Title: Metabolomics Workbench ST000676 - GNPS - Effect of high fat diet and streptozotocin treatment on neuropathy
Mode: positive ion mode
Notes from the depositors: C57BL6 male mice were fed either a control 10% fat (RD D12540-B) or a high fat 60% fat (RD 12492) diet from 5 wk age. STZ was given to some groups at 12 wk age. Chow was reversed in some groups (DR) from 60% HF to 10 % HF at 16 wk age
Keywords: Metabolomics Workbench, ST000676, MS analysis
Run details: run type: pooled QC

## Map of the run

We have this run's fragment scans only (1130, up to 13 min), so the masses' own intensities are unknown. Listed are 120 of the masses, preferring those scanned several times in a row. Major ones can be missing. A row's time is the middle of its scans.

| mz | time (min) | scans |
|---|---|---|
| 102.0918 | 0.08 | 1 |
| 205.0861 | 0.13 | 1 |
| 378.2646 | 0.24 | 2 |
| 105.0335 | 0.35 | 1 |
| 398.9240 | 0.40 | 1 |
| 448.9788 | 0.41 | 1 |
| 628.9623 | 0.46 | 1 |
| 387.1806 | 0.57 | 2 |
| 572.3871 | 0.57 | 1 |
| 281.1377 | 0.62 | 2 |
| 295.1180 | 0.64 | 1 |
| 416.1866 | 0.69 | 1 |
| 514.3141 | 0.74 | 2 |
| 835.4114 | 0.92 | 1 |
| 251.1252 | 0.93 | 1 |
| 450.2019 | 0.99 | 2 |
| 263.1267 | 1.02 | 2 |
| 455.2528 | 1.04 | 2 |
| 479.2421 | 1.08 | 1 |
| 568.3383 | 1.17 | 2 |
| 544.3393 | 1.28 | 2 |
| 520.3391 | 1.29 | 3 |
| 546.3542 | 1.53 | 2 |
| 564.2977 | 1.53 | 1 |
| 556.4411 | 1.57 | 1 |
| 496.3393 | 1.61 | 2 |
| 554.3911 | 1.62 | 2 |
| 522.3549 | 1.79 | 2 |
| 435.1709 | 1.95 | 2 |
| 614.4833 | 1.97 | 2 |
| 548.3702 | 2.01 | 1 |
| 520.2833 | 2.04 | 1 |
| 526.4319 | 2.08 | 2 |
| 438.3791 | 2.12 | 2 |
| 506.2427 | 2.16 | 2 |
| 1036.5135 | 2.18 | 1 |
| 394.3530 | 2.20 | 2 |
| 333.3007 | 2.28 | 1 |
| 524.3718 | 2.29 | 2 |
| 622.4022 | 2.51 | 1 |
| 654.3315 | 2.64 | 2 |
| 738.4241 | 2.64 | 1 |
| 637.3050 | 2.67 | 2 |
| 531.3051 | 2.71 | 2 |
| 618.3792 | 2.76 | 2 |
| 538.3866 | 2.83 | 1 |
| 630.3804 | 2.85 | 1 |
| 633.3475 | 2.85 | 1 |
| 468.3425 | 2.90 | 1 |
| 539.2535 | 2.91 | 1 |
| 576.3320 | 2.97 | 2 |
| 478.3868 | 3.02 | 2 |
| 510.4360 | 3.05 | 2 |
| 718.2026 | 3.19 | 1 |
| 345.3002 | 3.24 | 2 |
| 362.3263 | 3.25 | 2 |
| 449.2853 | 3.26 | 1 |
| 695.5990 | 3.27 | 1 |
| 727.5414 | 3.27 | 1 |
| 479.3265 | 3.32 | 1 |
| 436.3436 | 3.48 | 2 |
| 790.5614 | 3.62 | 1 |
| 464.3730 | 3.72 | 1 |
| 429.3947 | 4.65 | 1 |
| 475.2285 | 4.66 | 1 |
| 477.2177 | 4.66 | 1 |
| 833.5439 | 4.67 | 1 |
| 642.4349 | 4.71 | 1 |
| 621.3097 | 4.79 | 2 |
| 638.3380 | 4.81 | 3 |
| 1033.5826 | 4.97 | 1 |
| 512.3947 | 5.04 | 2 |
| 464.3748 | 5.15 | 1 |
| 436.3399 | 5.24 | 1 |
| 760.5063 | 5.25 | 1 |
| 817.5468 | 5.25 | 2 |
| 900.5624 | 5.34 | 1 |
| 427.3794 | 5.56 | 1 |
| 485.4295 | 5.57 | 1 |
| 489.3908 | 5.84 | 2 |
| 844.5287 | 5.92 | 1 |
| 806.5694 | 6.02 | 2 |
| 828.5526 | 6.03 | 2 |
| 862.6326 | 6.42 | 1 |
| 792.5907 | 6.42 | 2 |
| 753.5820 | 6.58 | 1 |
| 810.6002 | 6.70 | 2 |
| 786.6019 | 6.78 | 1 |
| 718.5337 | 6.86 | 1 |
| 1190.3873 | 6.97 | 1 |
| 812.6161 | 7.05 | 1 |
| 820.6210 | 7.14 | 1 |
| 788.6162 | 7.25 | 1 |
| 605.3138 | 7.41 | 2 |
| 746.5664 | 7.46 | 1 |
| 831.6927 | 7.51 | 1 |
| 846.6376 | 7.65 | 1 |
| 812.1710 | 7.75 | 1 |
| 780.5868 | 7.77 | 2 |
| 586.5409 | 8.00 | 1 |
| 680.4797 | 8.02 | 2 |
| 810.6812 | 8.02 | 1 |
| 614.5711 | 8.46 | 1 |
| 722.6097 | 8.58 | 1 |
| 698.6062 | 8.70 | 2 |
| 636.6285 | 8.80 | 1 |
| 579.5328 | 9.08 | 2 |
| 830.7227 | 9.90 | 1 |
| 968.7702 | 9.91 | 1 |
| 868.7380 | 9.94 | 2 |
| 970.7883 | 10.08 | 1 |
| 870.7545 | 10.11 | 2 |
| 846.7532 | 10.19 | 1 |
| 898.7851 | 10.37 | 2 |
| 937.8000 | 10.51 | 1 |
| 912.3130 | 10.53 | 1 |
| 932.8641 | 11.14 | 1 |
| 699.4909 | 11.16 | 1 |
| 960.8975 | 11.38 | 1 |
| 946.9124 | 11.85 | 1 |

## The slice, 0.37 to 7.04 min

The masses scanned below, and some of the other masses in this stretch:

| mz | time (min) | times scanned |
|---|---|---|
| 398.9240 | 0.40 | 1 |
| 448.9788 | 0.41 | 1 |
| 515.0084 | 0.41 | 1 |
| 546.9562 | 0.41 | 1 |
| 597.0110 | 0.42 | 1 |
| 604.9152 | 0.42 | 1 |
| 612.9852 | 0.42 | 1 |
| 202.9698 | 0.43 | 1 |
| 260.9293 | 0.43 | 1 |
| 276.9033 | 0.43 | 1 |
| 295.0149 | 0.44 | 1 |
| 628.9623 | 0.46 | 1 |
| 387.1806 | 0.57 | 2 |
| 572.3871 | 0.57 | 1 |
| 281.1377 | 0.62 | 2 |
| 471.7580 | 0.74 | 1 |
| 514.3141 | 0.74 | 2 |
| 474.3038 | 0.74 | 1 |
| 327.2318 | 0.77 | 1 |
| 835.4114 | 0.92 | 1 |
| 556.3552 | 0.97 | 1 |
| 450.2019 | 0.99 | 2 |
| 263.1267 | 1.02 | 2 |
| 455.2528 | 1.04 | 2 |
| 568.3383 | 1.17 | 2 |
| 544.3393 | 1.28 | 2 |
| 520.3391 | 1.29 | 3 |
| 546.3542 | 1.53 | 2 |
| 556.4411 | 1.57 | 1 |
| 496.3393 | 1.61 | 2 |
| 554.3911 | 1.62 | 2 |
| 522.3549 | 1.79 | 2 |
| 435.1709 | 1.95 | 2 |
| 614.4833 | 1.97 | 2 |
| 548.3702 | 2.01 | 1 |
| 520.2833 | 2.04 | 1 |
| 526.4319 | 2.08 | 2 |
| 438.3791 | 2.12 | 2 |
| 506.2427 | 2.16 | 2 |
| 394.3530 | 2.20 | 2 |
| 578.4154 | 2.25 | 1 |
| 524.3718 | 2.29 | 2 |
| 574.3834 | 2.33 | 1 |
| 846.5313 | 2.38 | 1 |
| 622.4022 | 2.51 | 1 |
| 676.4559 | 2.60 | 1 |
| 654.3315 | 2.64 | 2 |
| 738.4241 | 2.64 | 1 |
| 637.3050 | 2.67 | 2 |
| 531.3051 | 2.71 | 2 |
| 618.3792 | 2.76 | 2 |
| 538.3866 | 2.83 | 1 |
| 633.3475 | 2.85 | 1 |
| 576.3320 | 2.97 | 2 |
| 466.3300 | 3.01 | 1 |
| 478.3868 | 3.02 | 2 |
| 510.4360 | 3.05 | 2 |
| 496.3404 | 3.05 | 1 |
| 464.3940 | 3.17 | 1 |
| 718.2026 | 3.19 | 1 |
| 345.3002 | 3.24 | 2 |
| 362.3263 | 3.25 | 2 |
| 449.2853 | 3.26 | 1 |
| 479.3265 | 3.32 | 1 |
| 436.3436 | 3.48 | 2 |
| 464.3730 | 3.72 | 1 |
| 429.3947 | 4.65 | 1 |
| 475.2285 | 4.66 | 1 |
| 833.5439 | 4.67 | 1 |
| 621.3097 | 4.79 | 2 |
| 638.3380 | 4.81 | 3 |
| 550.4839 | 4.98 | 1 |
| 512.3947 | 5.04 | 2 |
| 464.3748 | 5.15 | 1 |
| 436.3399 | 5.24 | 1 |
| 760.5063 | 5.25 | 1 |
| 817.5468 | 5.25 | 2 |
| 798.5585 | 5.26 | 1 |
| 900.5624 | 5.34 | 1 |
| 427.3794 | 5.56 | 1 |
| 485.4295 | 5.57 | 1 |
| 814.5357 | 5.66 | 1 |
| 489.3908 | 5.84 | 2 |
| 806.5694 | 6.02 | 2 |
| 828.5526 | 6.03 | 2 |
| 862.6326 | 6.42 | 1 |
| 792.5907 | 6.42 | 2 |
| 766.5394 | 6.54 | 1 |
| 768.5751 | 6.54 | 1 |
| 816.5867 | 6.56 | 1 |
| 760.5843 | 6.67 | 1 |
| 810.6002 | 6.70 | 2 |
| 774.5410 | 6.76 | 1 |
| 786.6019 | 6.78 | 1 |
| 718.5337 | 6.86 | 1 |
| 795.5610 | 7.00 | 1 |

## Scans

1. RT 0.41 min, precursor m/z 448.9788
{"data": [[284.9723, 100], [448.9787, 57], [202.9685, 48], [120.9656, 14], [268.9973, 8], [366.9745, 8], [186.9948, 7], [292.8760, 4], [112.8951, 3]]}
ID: Reads as inorganic or metal-containing ion.

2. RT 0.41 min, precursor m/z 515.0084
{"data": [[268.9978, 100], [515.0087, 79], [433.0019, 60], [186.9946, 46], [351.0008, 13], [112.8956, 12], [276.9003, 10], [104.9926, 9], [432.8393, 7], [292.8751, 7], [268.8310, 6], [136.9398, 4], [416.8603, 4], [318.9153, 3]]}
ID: Reads as inorganic or metal-containing ion.

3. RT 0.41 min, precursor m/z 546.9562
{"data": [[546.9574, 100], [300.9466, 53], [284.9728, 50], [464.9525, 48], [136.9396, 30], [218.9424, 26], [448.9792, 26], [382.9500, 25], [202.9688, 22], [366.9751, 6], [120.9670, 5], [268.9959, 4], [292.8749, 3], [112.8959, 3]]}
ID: Reads as inorganic or metal-containing ion.

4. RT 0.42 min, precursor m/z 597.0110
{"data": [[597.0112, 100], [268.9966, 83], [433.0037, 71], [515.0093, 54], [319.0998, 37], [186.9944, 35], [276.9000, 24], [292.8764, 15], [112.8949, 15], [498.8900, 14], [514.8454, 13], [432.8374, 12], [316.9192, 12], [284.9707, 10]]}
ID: Reads as inorganic or metal-containing ion.

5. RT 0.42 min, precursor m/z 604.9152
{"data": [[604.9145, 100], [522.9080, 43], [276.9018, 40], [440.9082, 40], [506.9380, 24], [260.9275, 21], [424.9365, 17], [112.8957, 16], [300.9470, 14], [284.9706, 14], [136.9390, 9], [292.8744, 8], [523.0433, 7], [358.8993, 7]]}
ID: Reads as inorganic or metal-containing ion.

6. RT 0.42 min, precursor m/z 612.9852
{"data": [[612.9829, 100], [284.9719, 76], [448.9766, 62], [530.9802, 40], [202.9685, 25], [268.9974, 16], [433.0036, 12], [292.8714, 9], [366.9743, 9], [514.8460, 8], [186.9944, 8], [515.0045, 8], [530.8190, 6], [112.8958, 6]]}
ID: Reads as inorganic or metal-containing ion.

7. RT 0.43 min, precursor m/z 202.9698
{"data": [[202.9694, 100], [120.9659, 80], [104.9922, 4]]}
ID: Reads as salt cluster ion (C2H6O6PNa2+).

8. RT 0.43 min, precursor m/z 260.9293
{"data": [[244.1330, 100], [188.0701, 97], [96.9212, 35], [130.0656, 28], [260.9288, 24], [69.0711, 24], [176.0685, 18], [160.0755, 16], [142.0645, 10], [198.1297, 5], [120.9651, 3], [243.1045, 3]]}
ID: Reads as inorganic or metal-containing ion. This scan alone may not settle the call.

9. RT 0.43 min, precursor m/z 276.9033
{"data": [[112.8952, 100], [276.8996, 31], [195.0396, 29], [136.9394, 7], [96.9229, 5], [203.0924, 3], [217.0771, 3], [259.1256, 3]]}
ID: Reads as salt cluster ion (C4H6O4ClNa2K2+).

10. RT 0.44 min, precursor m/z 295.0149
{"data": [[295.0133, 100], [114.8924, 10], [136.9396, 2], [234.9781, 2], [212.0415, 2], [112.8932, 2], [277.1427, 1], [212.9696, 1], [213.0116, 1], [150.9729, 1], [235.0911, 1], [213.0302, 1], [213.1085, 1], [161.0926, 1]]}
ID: Reads as inorganic or metal-containing ion. This scan alone may not settle the call.

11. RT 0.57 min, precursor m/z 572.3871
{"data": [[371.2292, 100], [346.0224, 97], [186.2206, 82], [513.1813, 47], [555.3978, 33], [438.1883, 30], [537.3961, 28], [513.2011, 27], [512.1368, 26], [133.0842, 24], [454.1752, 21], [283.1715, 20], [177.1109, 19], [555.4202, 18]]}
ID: No formula scored well. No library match.

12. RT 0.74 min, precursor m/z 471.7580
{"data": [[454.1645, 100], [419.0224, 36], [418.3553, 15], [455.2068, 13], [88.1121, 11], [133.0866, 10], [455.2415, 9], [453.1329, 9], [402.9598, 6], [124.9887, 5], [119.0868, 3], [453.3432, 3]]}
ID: Low-mass fragments fit 133.0866 C6H13O3+, 88.1121 C5H14N+. No formula scored well. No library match.

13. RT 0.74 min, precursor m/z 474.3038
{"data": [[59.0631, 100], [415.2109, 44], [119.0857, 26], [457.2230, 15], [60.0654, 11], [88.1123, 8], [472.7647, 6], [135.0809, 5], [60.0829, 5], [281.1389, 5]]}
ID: Low-mass fragments fit 119.0857 C9H11+, 88.1123 C5H14N+. No formula scored well. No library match.

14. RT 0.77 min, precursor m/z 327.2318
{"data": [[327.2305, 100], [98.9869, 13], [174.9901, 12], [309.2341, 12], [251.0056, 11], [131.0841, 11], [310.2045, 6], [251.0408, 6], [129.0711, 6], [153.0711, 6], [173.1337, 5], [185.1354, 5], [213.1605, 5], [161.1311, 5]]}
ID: Losses from the precursor: NH3 to 310.2045. No formula scored well. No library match.

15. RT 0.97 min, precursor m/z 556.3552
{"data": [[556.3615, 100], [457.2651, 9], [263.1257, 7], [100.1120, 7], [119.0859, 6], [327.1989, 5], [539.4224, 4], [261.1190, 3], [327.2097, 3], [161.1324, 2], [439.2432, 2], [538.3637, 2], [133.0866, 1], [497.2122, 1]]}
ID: Low-mass fragments fit 161.1324 C12H17+, 133.0866 C6H13O3+, 119.0859 C9H11+, 100.1120 C6H14N+. Candidate ion formulas, none certain: C32H50N3O3S+ 0.15. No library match.

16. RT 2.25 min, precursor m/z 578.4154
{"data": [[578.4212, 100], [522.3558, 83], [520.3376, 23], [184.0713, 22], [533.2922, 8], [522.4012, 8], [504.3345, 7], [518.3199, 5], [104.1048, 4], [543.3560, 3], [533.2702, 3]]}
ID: Candidate ion formulas, none certain: C32H56N3O6+ 0.09. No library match.

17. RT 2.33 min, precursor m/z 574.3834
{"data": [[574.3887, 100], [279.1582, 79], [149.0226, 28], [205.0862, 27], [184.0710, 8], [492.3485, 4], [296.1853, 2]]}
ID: Candidate ion formulas, none certain: C32H52N3O6+ 0.11. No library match.

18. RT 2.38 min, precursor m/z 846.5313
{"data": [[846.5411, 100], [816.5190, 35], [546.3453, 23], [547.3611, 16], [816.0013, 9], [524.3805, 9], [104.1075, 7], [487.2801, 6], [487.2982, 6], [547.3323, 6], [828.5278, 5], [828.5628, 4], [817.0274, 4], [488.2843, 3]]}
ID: Losses from the precursor: CH2O to 816.5190. Low-mass fragments fit 104.1075 C5H14NO+. No formula scored well. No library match.

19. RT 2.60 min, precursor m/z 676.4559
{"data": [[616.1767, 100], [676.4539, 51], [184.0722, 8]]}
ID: Ion formula probably C39H64NO8+. What was isolated is the M+2 isotope of that ion.

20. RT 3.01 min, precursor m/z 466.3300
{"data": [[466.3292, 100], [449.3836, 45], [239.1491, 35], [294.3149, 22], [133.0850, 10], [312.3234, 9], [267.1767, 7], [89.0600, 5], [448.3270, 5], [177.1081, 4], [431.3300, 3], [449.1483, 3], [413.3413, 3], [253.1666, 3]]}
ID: The ion is C23H49NO6P+. This scan alone may not settle the call.

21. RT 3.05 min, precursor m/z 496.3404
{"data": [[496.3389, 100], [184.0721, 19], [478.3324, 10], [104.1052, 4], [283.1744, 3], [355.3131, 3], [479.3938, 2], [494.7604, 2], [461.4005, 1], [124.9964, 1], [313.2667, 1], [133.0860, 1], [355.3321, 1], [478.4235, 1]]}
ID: The ion is C24H51NO7P+. Class: Glycerophospholipids. This scan alone may not settle the call.
Peak assignments: 184.0721 C5H15NO4P+ | 496.3389 C24H51NO7P+ precursor

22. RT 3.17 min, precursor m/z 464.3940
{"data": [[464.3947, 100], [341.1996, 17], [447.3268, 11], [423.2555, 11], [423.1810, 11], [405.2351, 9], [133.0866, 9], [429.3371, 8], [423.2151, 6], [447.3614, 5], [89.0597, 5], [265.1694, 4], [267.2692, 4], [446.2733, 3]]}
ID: Low-mass fragments fit 133.0866 C6H13O3+, 89.0597 C4H9O2+. No formula scored well. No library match.

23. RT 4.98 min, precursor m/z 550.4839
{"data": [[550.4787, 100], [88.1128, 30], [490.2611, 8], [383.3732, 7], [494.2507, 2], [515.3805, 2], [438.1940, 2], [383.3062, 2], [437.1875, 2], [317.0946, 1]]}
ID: Low-mass fragments fit 88.1128 C5H14N+. Candidate ion formulas, none certain: C34H64NO4+ 0.26. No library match.

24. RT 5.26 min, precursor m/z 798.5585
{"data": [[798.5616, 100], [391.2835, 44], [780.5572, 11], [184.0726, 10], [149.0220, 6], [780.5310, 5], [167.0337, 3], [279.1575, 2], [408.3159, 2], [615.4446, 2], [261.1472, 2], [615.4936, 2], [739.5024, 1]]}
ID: Likely formula C44H80NO9P ([M+H]+, ion C44H81NO9P+). This scan alone may not settle the call.
Peak assignments: 167.0337 C8H7O4+ | 184.0726 C5H15NO4P+ | 279.1575 C16H23O4+ | 391.2835 C24H39O4+ | 780.5310 C44H77O9P+• | 780.5572 C44H79NO8P+ (H2O lost) | 798.5616 C44H81NO9P+ precursor

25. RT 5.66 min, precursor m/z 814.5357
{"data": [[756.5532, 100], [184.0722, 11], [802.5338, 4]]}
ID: Ion formula probably C45H78NNaO8P+. This spectrum alone may not be enough to confirm it.

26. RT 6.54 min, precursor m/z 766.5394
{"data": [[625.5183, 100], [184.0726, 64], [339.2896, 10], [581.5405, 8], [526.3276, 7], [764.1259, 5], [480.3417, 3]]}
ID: The ion is C43H77NO8P+.
Peak assignments: 184.0726 C5H15NO4P+ | 339.2896 C21H39O3+ | 526.3276 C28H49NO6P+ | 625.5183 C41H69O4+

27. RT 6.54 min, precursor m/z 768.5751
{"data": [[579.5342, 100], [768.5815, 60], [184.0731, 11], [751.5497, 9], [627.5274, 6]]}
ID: Fragments are those of a phosphatidylglycerol (or its isomer BMP). Mass fits PG 34:0, C40H79O10P, as [M+NH4]+.
Peak assignments: 579.5342 C37H71O4+ | 751.5497 C40H80O10P+ (NH3 lost) | 768.5815 C40H83NO10P+ precursor

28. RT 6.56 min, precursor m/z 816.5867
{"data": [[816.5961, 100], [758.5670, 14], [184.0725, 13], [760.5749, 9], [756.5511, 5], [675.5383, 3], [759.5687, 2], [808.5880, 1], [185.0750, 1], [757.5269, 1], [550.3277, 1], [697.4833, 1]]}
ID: Level 3: PC O-40:8 | C48H82NO7P | [M+H]+.
Peak assignments: 184.0725 C5H15NO4P+ | 760.5749 C46H81O6P+• | 816.5961 C48H83NO7P+ precursor

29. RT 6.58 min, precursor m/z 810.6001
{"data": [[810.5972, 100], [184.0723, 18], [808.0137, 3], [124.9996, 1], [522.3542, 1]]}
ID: PC 38:4, C46H84NO8P, [M+H]+; phosphatidylcholine by its class-specific fragments.
Peak assignments: 124.9996 C2H6O4P+ | 184.0723 C5H15NO4P+ | 522.3542 C26H53NO7P+ | 810.5972 C46H85NO8P+ precursor

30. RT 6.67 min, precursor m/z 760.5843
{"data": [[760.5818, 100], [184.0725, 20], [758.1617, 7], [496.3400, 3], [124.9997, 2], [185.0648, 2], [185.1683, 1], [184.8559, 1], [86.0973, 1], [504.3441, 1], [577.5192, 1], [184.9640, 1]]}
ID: Fragments are those of a phosphatidylcholine. Mass fits PC 34:1, C42H82NO8P, as [M+H]+.
Peak assignments: 86.0973 C5H12N+ | 124.9997 C2H6O4P+ | 184.0725 C5H15NO4P+ | 496.3400 C24H51NO7P+ | 504.3441 C26H51NO6P+ | 577.5192 C37H69O4+ | 760.5818 C42H83NO8P+ precursor

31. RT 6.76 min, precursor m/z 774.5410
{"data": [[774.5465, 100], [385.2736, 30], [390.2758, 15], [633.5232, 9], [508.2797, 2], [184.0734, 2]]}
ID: The ion is C45H77NO7P+.
Peak assignments: 184.0734 C5H15NO4P+ | 385.2736 C25H37O3+ | 508.2797 C27H43NO6P+ | 633.5232 C43H69O3+ | 774.5465 C45H77NO7P+ precursor

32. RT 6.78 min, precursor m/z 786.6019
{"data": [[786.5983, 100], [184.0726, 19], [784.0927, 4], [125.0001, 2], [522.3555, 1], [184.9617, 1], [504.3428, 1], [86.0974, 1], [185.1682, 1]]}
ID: [M+H]+ of PC 36:2, C44H84NO8P (rule-based lipid annotation).
Peak assignments: 125.0001 C2H6O4P+ | 184.0726 C5H15NO4P+ | 504.3428 C26H51NO6P+ | 522.3555 C26H53NO7P+ | 786.5983 C44H85NO8P+ precursor

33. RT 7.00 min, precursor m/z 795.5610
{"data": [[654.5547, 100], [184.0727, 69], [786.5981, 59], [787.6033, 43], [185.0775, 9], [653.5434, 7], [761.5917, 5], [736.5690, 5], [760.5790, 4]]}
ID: Likely formula C44H76NO8P ([M+NH4]+, ion C44H80N2O8P+).
Peak assignments: 184.0727 C5H15NO4P+ | 654.5547 C39H77NO4P+

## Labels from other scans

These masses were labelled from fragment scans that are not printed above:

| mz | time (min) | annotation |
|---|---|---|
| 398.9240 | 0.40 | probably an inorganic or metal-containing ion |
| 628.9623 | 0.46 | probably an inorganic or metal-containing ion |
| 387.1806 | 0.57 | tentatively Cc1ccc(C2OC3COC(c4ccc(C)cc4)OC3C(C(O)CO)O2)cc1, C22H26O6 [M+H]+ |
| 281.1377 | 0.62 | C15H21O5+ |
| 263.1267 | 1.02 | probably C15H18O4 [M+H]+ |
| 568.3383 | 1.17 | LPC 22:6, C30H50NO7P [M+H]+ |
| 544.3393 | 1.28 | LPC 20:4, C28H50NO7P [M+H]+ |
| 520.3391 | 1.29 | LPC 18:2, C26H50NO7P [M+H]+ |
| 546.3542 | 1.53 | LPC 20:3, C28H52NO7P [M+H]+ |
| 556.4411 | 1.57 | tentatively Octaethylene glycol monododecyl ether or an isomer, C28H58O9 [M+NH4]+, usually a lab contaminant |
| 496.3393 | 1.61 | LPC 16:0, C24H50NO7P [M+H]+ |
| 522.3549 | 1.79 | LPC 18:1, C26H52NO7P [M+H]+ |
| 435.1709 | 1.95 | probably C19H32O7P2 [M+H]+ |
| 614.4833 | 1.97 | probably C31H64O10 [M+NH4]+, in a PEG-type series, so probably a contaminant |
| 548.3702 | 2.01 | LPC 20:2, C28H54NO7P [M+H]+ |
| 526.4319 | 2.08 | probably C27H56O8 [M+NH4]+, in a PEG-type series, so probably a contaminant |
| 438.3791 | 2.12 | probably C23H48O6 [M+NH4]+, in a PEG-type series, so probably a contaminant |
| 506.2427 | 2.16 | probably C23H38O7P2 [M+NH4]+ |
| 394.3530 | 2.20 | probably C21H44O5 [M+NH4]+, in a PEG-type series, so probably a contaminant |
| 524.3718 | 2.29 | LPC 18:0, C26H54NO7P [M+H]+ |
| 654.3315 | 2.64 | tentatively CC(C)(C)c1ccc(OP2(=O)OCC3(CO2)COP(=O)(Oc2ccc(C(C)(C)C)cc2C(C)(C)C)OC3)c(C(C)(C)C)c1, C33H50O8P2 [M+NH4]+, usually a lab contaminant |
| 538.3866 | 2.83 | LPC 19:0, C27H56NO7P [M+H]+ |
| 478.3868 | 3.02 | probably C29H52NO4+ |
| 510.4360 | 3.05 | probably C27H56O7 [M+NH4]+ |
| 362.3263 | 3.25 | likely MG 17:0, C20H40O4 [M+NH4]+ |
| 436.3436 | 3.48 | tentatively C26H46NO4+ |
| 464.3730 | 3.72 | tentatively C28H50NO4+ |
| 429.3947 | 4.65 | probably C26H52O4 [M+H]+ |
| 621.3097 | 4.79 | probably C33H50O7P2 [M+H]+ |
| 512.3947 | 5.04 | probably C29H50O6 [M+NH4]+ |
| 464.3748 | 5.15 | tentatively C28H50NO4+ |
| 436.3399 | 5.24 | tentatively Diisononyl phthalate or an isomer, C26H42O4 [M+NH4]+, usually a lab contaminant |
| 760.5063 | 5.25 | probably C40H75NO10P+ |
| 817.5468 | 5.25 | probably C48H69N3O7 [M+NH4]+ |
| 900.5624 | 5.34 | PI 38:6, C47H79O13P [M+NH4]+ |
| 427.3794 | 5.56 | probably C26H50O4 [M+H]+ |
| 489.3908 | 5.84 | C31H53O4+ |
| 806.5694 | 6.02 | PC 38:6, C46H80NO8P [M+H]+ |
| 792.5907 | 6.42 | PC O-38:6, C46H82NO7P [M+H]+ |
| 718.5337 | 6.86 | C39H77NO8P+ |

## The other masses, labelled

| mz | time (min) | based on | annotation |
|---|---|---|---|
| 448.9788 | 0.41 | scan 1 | probably an inorganic or metal-containing ion |
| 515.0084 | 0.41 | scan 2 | probably an inorganic or metal-containing ion |
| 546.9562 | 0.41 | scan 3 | probably an inorganic or metal-containing ion |
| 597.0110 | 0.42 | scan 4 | probably an inorganic or metal-containing ion |
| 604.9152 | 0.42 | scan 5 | probably an inorganic or metal-containing ion |
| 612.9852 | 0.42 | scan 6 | probably an inorganic or metal-containing ion |
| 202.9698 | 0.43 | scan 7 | probably a salt cluster ion |
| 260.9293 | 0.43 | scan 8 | probably an inorganic or metal-containing ion |
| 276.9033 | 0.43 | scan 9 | probably a salt cluster ion |
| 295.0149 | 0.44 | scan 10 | probably an inorganic or metal-containing ion |
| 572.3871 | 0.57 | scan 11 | unknown |
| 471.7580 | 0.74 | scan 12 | unknown |
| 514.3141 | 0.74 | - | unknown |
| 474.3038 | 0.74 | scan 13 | unknown |
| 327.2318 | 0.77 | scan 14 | unknown |
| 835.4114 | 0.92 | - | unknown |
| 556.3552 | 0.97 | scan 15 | unknown |
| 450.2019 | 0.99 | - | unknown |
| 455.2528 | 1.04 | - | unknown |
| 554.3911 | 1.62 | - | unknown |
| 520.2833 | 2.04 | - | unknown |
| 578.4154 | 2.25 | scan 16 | unknown |
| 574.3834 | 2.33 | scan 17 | unknown |
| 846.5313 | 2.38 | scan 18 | unknown |
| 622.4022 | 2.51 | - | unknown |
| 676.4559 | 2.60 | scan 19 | perhaps an isotope peak of C39H64NO8+ |
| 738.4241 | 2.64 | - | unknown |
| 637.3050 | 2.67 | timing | probably [M+H]+ of the molecule that gives 654.3315 (C33H50O8P2), usually a lab contaminant |
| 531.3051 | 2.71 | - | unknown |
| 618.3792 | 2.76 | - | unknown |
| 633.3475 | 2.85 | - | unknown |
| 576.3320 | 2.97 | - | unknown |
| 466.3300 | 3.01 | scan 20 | probably C23H49NO6P+ |
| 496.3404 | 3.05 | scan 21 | probably C24H51NO7P+ |
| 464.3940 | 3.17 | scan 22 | unknown |
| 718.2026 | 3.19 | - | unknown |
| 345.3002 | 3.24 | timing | probably [M+H]+ of the molecule that gives 362.3263 (likely MG 17:0) |
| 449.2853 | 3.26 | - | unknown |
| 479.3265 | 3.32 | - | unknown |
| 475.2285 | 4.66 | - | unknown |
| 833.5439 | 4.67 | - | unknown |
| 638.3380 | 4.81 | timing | probably [M+NH4]+ of the molecule that gives 621.3097 (C33H50O7P2) |
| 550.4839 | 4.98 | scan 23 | unknown |
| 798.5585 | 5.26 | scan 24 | probably C44H80NO9P [M+H]+ |
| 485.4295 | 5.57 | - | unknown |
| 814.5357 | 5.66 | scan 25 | tentatively C45H78NNaO8P+ |
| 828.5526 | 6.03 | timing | probably [M+Na]+ of the molecule that gives 806.5694 (PC 38:6) |
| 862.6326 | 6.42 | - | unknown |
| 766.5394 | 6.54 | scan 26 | C43H77NO8P+ |
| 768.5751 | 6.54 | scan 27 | PG 34:0 or its isomer BMP, C40H79O10P [M+NH4]+ |
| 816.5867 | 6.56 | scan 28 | PC O-40:8, C48H82NO7P [M+H]+ |
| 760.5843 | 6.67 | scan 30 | PC 34:1, C42H82NO8P [M+H]+ |
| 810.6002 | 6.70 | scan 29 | PC 38:4, C46H84NO8P [M+H]+ |
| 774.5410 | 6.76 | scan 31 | C45H77NO7P+ |
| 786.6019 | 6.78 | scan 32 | PC 36:2, C44H84NO8P [M+H]+ |
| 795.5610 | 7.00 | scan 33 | probably C44H76NO8P [M+NH4]+ |

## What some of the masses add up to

- At 2.64 min, 2 masses probably come from one molecule, tentatively CC(C)(C)c1ccc(OP2(=O)OCC3(CO2)COP(=O)(Oc2ccc(C(C)(C)C)cc2C(C)(C)C)OC3)c(C(C)(C)C)c1 (C33H50O8P2), usually a lab contaminant: 654.3315 [M+NH4]+ and 637.3050 [M+H]+.
- At 3.25 min, 2 masses probably come from one molecule, likely MG 17:0 (C20H40O4): 362.3263 [M+NH4]+ and 345.3002 [M+H]+.
- At 4.79 min, 2 masses probably come from one molecule, C33H50O7P2: 621.3097 [M+H]+ and 638.3380 [M+NH4]+.
- At 6.02 min, 2 masses probably come from one molecule, PC 38:6 (C46H80NO8P): 806.5694 [M+H]+ and 828.5526 [M+Na]+.